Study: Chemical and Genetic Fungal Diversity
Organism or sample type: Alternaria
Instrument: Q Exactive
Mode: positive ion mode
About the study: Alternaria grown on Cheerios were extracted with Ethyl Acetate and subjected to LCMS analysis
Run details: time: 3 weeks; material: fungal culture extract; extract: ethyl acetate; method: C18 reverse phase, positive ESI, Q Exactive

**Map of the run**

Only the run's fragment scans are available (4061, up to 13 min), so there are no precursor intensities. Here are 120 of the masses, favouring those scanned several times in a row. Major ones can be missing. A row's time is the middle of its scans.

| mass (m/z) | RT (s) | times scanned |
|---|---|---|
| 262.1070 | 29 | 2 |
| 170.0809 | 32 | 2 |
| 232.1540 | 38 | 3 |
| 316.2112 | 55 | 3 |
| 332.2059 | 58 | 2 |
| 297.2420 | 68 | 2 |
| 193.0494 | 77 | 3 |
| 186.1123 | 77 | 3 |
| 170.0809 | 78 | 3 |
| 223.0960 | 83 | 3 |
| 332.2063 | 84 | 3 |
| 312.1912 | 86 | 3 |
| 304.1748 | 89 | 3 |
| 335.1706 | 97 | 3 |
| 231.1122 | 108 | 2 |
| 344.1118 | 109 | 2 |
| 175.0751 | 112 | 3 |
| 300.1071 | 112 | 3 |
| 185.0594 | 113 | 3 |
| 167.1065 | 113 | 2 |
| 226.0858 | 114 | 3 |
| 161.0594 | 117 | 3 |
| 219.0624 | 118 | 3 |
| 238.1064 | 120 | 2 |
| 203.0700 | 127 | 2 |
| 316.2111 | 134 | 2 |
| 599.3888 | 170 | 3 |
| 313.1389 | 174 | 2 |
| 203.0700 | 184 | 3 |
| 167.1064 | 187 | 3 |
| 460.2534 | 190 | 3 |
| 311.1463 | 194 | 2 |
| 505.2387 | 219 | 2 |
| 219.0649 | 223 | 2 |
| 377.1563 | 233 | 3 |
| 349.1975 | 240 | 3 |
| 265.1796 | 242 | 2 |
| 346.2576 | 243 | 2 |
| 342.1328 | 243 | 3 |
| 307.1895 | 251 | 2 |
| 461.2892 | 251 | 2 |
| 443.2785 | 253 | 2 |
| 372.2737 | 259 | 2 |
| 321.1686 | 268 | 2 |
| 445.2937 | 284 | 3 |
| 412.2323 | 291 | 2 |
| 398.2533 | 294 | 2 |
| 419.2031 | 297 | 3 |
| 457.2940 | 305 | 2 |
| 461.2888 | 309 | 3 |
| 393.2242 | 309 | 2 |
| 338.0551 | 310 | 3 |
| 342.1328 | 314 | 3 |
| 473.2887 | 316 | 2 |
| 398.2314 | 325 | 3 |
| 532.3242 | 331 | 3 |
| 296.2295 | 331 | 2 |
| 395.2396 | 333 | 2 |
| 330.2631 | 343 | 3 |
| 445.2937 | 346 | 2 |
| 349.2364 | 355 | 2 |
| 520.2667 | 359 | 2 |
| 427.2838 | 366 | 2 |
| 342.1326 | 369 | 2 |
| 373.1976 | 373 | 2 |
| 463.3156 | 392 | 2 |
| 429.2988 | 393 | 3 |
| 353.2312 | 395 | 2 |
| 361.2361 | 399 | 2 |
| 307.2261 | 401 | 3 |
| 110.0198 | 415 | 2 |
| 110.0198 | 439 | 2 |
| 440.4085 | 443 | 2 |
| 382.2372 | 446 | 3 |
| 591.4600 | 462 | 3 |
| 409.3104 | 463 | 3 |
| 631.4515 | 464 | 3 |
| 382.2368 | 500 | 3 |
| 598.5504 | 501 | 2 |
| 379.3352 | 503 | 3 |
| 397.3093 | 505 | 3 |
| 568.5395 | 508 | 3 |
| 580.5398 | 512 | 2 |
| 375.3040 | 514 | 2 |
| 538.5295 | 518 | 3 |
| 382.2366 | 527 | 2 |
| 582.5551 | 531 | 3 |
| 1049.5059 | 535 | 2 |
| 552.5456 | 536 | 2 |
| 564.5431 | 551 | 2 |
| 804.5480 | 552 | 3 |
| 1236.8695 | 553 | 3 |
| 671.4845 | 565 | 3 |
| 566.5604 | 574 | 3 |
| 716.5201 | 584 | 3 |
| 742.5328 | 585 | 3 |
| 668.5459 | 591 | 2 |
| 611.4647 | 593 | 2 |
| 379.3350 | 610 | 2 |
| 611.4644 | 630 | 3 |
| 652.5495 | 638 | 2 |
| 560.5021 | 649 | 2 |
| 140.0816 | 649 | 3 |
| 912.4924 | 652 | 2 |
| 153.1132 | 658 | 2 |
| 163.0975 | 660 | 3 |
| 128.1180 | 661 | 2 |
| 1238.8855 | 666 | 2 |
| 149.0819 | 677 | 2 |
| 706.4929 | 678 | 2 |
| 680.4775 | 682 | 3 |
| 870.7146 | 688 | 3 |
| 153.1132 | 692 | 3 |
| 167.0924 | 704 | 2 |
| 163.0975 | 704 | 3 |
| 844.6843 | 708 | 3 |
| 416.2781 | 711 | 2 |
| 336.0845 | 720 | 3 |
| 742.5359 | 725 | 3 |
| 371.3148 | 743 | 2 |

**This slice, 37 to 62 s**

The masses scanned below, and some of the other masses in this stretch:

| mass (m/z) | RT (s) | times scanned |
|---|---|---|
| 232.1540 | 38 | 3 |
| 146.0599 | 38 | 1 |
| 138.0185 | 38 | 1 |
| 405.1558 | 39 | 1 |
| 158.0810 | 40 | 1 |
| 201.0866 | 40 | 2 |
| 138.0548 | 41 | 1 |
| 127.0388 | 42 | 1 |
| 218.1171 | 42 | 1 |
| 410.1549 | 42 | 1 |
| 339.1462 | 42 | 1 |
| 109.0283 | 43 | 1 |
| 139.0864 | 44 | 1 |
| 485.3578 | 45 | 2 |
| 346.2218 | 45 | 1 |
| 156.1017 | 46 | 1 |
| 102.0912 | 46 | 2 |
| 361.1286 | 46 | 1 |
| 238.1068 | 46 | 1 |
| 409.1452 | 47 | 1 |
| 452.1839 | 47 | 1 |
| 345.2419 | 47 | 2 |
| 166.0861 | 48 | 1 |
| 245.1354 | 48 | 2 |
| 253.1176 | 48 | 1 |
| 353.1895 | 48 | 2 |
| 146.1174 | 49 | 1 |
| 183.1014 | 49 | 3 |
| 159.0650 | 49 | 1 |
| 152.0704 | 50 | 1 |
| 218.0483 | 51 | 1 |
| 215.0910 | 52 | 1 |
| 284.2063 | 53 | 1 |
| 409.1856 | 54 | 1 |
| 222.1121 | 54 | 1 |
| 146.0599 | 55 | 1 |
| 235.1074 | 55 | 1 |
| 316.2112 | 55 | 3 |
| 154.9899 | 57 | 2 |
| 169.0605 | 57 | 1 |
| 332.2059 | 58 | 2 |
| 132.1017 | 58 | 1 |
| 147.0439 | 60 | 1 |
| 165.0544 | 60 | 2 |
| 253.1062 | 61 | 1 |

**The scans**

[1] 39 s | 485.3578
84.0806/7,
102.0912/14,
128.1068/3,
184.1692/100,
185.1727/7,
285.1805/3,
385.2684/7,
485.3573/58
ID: Best ion formula, uncertain: C26H49N2O6+. (p = 0.50).
Possible structures for C26H48N2O6 [M+H]+ (probability): CC1(C)CC(O)CC(C)(C)N1CCOC(=O)CCC(=O)OCCN1C(C)(C)CC(O)CC1(C)C (in silico): 16% | something else: 84%
Assigned peaks: 84.0806: C5H10N+ | 102.0912: C5H12NO+ | 184.1692: C11H22NO+ | 385.2684: C20H37N2O5+ | 485.3573: C26H49N2O6+ (precursor)

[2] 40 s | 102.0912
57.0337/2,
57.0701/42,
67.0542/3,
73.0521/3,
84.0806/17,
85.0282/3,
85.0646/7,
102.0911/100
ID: Composition C5H12NO+; not identified further. (p = 1.00).
Assigned peaks: 57.0337: C3H5O+ | 57.0701: C4H9+ | 67.0542: C5H7+ | 84.0806: C5H10N+ | 85.0646: C5H9O+ | 102.0911: C5H12NO+ (precursor)

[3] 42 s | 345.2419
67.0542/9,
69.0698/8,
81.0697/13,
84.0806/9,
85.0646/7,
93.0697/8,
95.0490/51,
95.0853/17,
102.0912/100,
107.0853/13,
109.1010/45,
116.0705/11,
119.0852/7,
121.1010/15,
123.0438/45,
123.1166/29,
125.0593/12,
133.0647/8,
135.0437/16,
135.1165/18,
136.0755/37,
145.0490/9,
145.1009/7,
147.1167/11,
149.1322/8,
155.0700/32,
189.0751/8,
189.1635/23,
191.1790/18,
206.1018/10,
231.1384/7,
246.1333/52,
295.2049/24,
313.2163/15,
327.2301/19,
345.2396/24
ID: Composition C22H33O3+; not identified further. (p = 0.98).
Assigned peaks: 67.0542: C5H7+ | 69.0698: C5H9+ | 81.0697: C6H9+ | 85.0646: C5H9O+ | 93.0697: C7H9+ | 95.0490: C6H7O+ | 95.0853: C7H11+ | 107.0853: C8H11+ | 109.1010: C8H13+ | 119.0852: C9H11+ | 123.0438: C7H7O2+ | 123.1166: C9H15+ | 125.0593: C7H9O2+ | 133.0647: C9H9O+ | 135.0437: C8H7O2+ | 135.1165: C10H15+ | 145.1009: C11H13+ | 147.1167: C11H15+ | 149.1322: C11H17+ | 155.0700: C8H11O3+ | 189.1635: C14H21+ | 191.1790: C14H23+ | 231.1384: C15H19O2+ | 295.2049: C21H27O+ | 313.2163: C21H29O2+ | 345.2396: C22H33O3+ (precursor)

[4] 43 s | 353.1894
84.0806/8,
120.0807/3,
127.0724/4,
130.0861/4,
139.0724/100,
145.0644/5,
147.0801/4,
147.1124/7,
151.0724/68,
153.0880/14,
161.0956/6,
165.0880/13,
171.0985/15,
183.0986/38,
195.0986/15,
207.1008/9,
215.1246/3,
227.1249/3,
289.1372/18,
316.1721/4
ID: Small ions: 147.1124 C6H15N2O2+, 84.0806 C5H10N+. No confident formula. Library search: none.

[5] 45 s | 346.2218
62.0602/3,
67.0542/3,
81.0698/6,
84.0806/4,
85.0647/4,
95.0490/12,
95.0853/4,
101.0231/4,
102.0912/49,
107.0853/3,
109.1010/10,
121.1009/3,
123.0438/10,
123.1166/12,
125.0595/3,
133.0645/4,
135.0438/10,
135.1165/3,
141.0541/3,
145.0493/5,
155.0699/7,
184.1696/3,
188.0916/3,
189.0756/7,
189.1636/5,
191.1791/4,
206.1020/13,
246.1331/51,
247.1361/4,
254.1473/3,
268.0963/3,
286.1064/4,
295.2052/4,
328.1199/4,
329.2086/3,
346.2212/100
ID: Likely formula C17H31NO6 ([M+H]+, ion C17H32NO6+). (p = 0.96).
Possible structures for C17H31NO6 [M+H]+ (probability): CC1(C)CC(O)CC(C)(C)N1CCOC(=O)CCC(=O)OCCO (in silico): 16% | COC(=O)CC(OCCN1C(C)(C)CC(O)CC1(C)C)C(=O)OC: 3% | something else: 81%
Assigned peaks: 62.0602: C2H8NO+ | 67.0542: C5H7+ | 81.0698: C6H9+ | 84.0806: C5H10N+ | 85.0647: C5H9O+ | 95.0490: C6H7O+ | 95.0853: C7H11+ | 101.0231: C4H5O3+ | 102.0912: C5H12NO+ | 107.0853: C8H11+ | 109.1010: C8H13+ | 123.0438: C7H7O2+ | 123.1166: C9H15+ | 125.0595: C7H9O2+ | 133.0645: C9H9O+ | 135.0438: C8H7O2+ | 135.1165: C10H15+ | 141.0541: C7H9O3+ | 145.0493: C6H9O4+ | 155.0699: C8H11O3+ | 184.1696: C11H22NO+ | 188.0916: C8H14NO4+ | 189.0756: C8H13O5+ | 189.1636: C14H21+ | 191.1791: C14H23+ | 206.1020: C8H16NO5+ | 246.1331: C11H20NO5+ | 346.2212: C17H32NO6+ (precursor)

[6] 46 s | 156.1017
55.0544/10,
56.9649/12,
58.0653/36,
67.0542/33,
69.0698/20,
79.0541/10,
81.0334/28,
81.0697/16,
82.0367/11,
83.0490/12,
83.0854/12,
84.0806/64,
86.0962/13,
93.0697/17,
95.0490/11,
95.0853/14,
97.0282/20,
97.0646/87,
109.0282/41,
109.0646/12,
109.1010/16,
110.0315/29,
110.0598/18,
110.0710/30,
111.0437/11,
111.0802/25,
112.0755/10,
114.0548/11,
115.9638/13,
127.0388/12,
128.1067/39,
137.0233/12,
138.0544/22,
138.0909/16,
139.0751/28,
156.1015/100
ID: Composition C8H14NO2+; not identified further. (p = 1.00).
Assigned peaks: 55.0544: C4H7+ | 67.0542: C5H7+ | 69.0698: C5H9+ | 79.0541: C6H7+ | 81.0334: C5H5O+ | 81.0697: C6H9+ | 83.0490: C5H7O+ | 83.0854: C6H11+ | 93.0697: C7H9+ | 95.0490: C6H7O+ | 95.0853: C7H11+ | 97.0282: C5H5O2+ | 97.0646: C6H9O+ | 109.0646: C7H9O+ | 111.0437: C6H7O2+ | 111.0802: C7H11O+ | 139.0751: C8H11O2+ | 156.1015: C8H14NO2+ (precursor)

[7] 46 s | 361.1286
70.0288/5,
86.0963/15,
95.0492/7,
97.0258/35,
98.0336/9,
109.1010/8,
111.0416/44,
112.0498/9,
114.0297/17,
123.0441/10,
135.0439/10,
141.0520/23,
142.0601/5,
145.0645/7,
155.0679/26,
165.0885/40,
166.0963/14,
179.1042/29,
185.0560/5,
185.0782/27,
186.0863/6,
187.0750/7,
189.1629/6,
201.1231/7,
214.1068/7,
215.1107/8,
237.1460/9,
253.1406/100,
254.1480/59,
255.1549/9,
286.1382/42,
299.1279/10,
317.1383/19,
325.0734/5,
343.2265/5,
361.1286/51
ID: Losses from the precursor: CO2 to 317.1383. Small ions: 123.0441 C7H7O2+, 109.1010 C8H13+, 95.0492 C6H7O+, 86.0963 C5H12N+, 70.0288 C3H4NO+. No confident formula. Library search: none.

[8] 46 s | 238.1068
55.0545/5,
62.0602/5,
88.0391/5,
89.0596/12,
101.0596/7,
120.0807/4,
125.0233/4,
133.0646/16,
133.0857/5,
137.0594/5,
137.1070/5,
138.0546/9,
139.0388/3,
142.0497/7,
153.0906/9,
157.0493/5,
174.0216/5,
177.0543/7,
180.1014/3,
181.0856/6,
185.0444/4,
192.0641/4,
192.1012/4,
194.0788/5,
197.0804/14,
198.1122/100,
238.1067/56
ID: Best ion formula, uncertain: C12H16NO4+. (p = 0.64).
Assigned peaks: 55.0545: C4H7+ | 62.0602: C2H8NO+ | 88.0391: C3H6NO2+ | 89.0596: C4H9O2+ | 101.0596: C5H9O2+ | 133.0646: C9H9O+ | 133.0857: C6H13O3+ | 137.0594: C8H9O2+ | 138.0546: C7H8NO2+ | 142.0497: C6H8NO3+ | 153.0906: C9H13O2+ | 157.0493: C7H9O4+ | 177.0543: C10H9O3+ | 181.0856: C10H13O3+ | 192.1012: C11H14NO2+ | 197.0804: C10H13O4+ | 238.1067: C12H16NO4+ (precursor)

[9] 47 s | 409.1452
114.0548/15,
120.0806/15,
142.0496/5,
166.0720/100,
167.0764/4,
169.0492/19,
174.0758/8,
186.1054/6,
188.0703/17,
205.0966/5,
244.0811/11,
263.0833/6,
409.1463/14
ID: Small ions: 174.0758 C7H12NO4+, 169.0492 C8H9O4+, 166.0720 C6H8N5O+, 142.0496 C6H8NO3+, 120.0806 C8H10N+, 114.0548 C5H8NO2+. Candidate ion formulas, none certain: C16H29N2O6S2+ 0.11. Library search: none.

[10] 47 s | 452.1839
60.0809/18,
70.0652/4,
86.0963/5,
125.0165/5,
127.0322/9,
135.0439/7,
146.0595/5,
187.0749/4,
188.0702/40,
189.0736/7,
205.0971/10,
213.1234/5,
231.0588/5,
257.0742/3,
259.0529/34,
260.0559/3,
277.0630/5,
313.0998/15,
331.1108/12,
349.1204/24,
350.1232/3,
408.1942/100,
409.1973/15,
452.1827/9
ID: Losses from the precursor: CO2 to 408.1942. Candidate ion formulas, none certain: C21H30N3O6S+ 0.64. If right, neutral C21H29N3O6S, [M+H]+. Under C21H30N3O6S+: fragment formulas: 408.1942 C20H30N3O4S+, 349.1204 C17H21N2O4S+, 331.1108 C17H19N2O3S+, 277.0630 C13H13N2O3S+, 259.0529 C13H11N2O2S+, 231.0588 C12H11N2OS+, 213.1234 C10H17N2O3+, 205.0971 C11H13N2O2+, 188.0702 C11H10NO2+, 146.0595 C9H8NO+, 135.0439 C8H7O2+, 127.0322 C5H7N2S+, 125.0165 C5H5N2S+, 86.0963 C5H12N+, 70.0652 C4H8N+, 60.0809 C3H10N+. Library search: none.

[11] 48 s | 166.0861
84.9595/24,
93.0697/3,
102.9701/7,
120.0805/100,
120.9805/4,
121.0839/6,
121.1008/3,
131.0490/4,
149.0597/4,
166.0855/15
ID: Composition C9H12NO2+; not identified further. (p = 1.00).
Assigned peaks: 120.0805: C8H10N+ | 131.0490: C9H7O+ | 166.0855: C9H12NO2+ (precursor)

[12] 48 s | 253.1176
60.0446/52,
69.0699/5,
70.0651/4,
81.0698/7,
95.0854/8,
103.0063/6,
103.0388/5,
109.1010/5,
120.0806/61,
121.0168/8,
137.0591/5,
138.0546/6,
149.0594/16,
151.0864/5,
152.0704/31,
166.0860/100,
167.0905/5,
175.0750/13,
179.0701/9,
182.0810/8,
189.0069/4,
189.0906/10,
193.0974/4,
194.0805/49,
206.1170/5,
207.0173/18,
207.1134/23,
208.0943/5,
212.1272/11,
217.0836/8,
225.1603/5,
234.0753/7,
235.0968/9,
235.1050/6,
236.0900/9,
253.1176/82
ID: Likely Ser-phe, NC(CO)C(=O)NC(Cc1ccccc1)C(=O)O or a close isomer (C12H16N2O4, [M+H]+). (p = 0.84). Likely class: Carboxylic acids and derivatives.
Assigned peaks: 60.0446: C2H6NO+ | 69.0699: C5H9+ | 70.0651: C4H8N+ | 81.0698: C6H9+ | 95.0854: C7H11+ | 103.0388: C4H7O3+ | 109.1010: C8H13+ | 120.0806: C8H10N+ | 137.0591: C8H9O2+ | 138.0546: C7H8NO2+ | 149.0594: C9H9O2+ | 151.0864: C8H11N2O+ | 152.0704: C8H10NO2+ | 166.0860: C9H12NO2+ | 175.0750: C11H11O2+ | 179.0701: C10H11O3+ | 182.0810: C9H12NO3+ | 193.0974: C10H13N2O2+ | 194.0805: C10H12NO3+ | 253.1176: C12H17N2O4+ (precursor)

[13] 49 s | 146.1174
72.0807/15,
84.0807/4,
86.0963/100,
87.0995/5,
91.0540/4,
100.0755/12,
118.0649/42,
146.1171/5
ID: Composition C7H16NO2+; not identified further. (p = 1.00). Likely class: Carboxylic acids and derivatives.
Assigned peaks: 72.0807: C4H10N+ | 84.0807: C5H10N+ | 86.0963: C5H12N+ | 100.0755: C5H10NO+ | 146.1171: C7H16NO2+ (precursor)

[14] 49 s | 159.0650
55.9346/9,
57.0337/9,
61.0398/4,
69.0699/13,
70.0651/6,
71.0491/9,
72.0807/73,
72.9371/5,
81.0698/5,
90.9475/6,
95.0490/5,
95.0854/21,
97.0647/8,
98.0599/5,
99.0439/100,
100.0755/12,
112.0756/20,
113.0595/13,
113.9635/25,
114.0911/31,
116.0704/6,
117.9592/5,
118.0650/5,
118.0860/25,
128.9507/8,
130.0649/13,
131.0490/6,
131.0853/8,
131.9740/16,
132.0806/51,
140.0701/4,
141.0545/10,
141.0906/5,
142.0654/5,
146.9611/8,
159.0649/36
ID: Likely formula C7H10O4 ([M+H]+, ion C7H11O4+).

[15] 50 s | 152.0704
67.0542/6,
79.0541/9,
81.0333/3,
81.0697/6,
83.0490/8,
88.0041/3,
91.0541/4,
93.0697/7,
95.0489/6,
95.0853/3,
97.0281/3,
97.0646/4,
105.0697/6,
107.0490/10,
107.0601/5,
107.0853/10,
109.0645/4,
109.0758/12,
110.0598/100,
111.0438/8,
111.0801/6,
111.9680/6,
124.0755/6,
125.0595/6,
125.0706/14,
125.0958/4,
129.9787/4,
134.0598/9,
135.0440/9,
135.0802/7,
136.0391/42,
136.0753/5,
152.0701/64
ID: Composition C8H10NO2+; not identified further. (p = 1.00).
Assigned peaks: 67.0542: C5H7+ | 79.0541: C6H7+ | 81.0697: C6H9+ | 83.0490: C5H7O+ | 93.0697: C7H9+ | 95.0489: C6H7O+ | 107.0490: C7H7O+ | 110.0598: C6H8NO+ | 111.0438: C6H7O2+ | 124.0755: C7H10NO+ | 125.0595: C7H9O2+ | 134.0598: C8H8NO+ | 135.0440: C8H7O2+ | 136.0391: C7H6NO2+ | 152.0701: C8H10NO2+ (precursor)

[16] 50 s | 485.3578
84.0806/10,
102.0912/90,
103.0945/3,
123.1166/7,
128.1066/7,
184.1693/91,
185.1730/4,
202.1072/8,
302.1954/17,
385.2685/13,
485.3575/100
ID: Likely formula C26H48N2O6 ([M+H]+, ion C26H49N2O6+). (p = 0.98). Likely class: Piperidines.
Possible structures for C26H48N2O6 [M+H]+ (probability): CC1(C)CC(OC(=O)CCC(=O)OC2CC(C)(C)N(CCO)C(C)(C)C2)CC(C)(C)N1CCO: 49% | CCON1C(C)(C)CC(OC(=O)CCC(=O)OC2CC(C)(C)N(OCC)C(C)(C)C2)CC1(C)C: 5% | something else: 46%
Assigned peaks: 84.0806: C5H10N+ | 102.0912: C5H12NO+ | 123.1166: C9H15+ | 128.1066: C7H14NO+ | 184.1693: C11H22NO+ | 202.1072: C9H16NO4+ | 302.1954: C15H28NO5+ | 385.2685: C20H37N2O5+ | 485.3575: C26H49N2O6+ (precursor)

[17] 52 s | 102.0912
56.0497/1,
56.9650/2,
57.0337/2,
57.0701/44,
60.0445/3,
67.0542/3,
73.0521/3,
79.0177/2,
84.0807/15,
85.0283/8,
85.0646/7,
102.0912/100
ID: Composition C5H12NO+; not identified further. (p = 1.00).
Assigned peaks: 57.0337: C3H5O+ | 57.0701: C4H9+ | 60.0445: C2H6NO+ | 67.0542: C5H7+ | 84.0807: C5H10N+ | 85.0646: C5H9O+ | 102.0912: C5H12NO+ (precursor)

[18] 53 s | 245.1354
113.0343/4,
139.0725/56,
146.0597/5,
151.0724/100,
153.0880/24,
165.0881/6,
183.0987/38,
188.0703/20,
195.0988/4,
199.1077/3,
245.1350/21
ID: Best ion formula, uncertain: C8H17N6O3+. (p = 0.66). Likely class: Organooxygen compounds.
Assigned peaks: 165.0881: C6H9N6+ | 183.0987: C6H11N6O+ | 245.1350: C8H17N6O3+ (precursor)

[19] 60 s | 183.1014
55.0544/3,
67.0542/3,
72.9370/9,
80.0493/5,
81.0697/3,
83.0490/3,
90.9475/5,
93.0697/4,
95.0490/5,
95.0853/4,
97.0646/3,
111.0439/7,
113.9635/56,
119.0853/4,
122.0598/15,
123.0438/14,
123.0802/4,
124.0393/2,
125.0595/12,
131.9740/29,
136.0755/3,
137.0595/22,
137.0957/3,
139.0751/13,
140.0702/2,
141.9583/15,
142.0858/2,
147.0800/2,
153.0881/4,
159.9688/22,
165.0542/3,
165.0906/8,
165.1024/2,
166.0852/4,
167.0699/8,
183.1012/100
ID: Likely formula C10H14O3 ([M+H]+, ion C10H15O3+).

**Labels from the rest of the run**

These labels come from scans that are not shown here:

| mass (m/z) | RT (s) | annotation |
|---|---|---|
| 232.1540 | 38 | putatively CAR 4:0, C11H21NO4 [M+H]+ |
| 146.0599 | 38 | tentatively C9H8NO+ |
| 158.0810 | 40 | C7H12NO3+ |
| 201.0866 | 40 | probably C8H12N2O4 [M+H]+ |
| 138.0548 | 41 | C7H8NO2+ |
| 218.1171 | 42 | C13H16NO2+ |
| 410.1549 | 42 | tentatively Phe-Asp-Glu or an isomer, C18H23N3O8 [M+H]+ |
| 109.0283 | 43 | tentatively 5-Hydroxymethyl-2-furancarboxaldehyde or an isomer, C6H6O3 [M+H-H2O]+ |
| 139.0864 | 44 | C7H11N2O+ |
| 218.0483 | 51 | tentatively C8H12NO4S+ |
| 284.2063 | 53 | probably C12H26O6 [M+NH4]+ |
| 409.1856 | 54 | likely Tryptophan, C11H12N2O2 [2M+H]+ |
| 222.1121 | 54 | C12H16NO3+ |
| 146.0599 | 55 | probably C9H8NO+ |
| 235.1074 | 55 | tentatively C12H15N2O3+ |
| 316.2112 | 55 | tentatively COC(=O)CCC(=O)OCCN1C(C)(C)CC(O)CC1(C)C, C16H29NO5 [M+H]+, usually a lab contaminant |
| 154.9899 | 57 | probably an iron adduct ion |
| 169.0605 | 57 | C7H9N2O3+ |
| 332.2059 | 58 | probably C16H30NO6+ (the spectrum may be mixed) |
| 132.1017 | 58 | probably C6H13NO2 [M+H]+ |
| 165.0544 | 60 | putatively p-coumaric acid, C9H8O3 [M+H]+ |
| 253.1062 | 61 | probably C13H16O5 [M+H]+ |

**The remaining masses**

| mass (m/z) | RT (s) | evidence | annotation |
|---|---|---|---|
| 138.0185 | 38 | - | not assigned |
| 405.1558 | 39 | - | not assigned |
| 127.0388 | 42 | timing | probably [M+H]+ of the molecule that gives 109.0283 (tentatively 5-Hydroxymethyl-2-furancarboxaldehyde or an isomer) |
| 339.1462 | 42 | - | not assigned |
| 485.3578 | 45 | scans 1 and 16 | probably C26H48N2O6 [M+H]+ |
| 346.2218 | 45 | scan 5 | probably C17H31NO6 [M+H]+ |
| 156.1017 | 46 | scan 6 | C8H14NO2+ |
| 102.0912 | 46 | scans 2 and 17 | C5H12NO+ |
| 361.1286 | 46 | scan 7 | not assigned |
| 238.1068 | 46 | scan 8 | tentatively C12H16NO4+ |
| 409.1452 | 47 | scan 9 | not assigned |
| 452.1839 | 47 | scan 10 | not assigned |
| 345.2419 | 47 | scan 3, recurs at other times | C22H33O3+ (perhaps background, or a peak's tail) |
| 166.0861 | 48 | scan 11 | C9H12NO2+ |
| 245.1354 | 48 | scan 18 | tentatively C8H17N6O3+ |
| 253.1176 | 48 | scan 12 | likely Ser-phe or an isomer, C12H16N2O4 [M+H]+ |
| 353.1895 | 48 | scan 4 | not assigned |
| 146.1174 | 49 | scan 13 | C7H16NO2+ |
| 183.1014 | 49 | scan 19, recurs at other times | probably C10H14O3 [M+H]+ (perhaps background, or a peak's tail) |
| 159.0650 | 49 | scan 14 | probably C7H10O4 [M+H]+ |
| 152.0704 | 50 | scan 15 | C8H10NO2+ |
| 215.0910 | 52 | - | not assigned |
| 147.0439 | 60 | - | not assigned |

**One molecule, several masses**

- At 43 s, 2 masses probably come from one molecule, tentatively 5-Hydroxymethyl-2-furancarboxaldehyde or an isomer (C6H6O3): 109.0283 [M+H-H2O]+ and 127.0388 [M+H]+.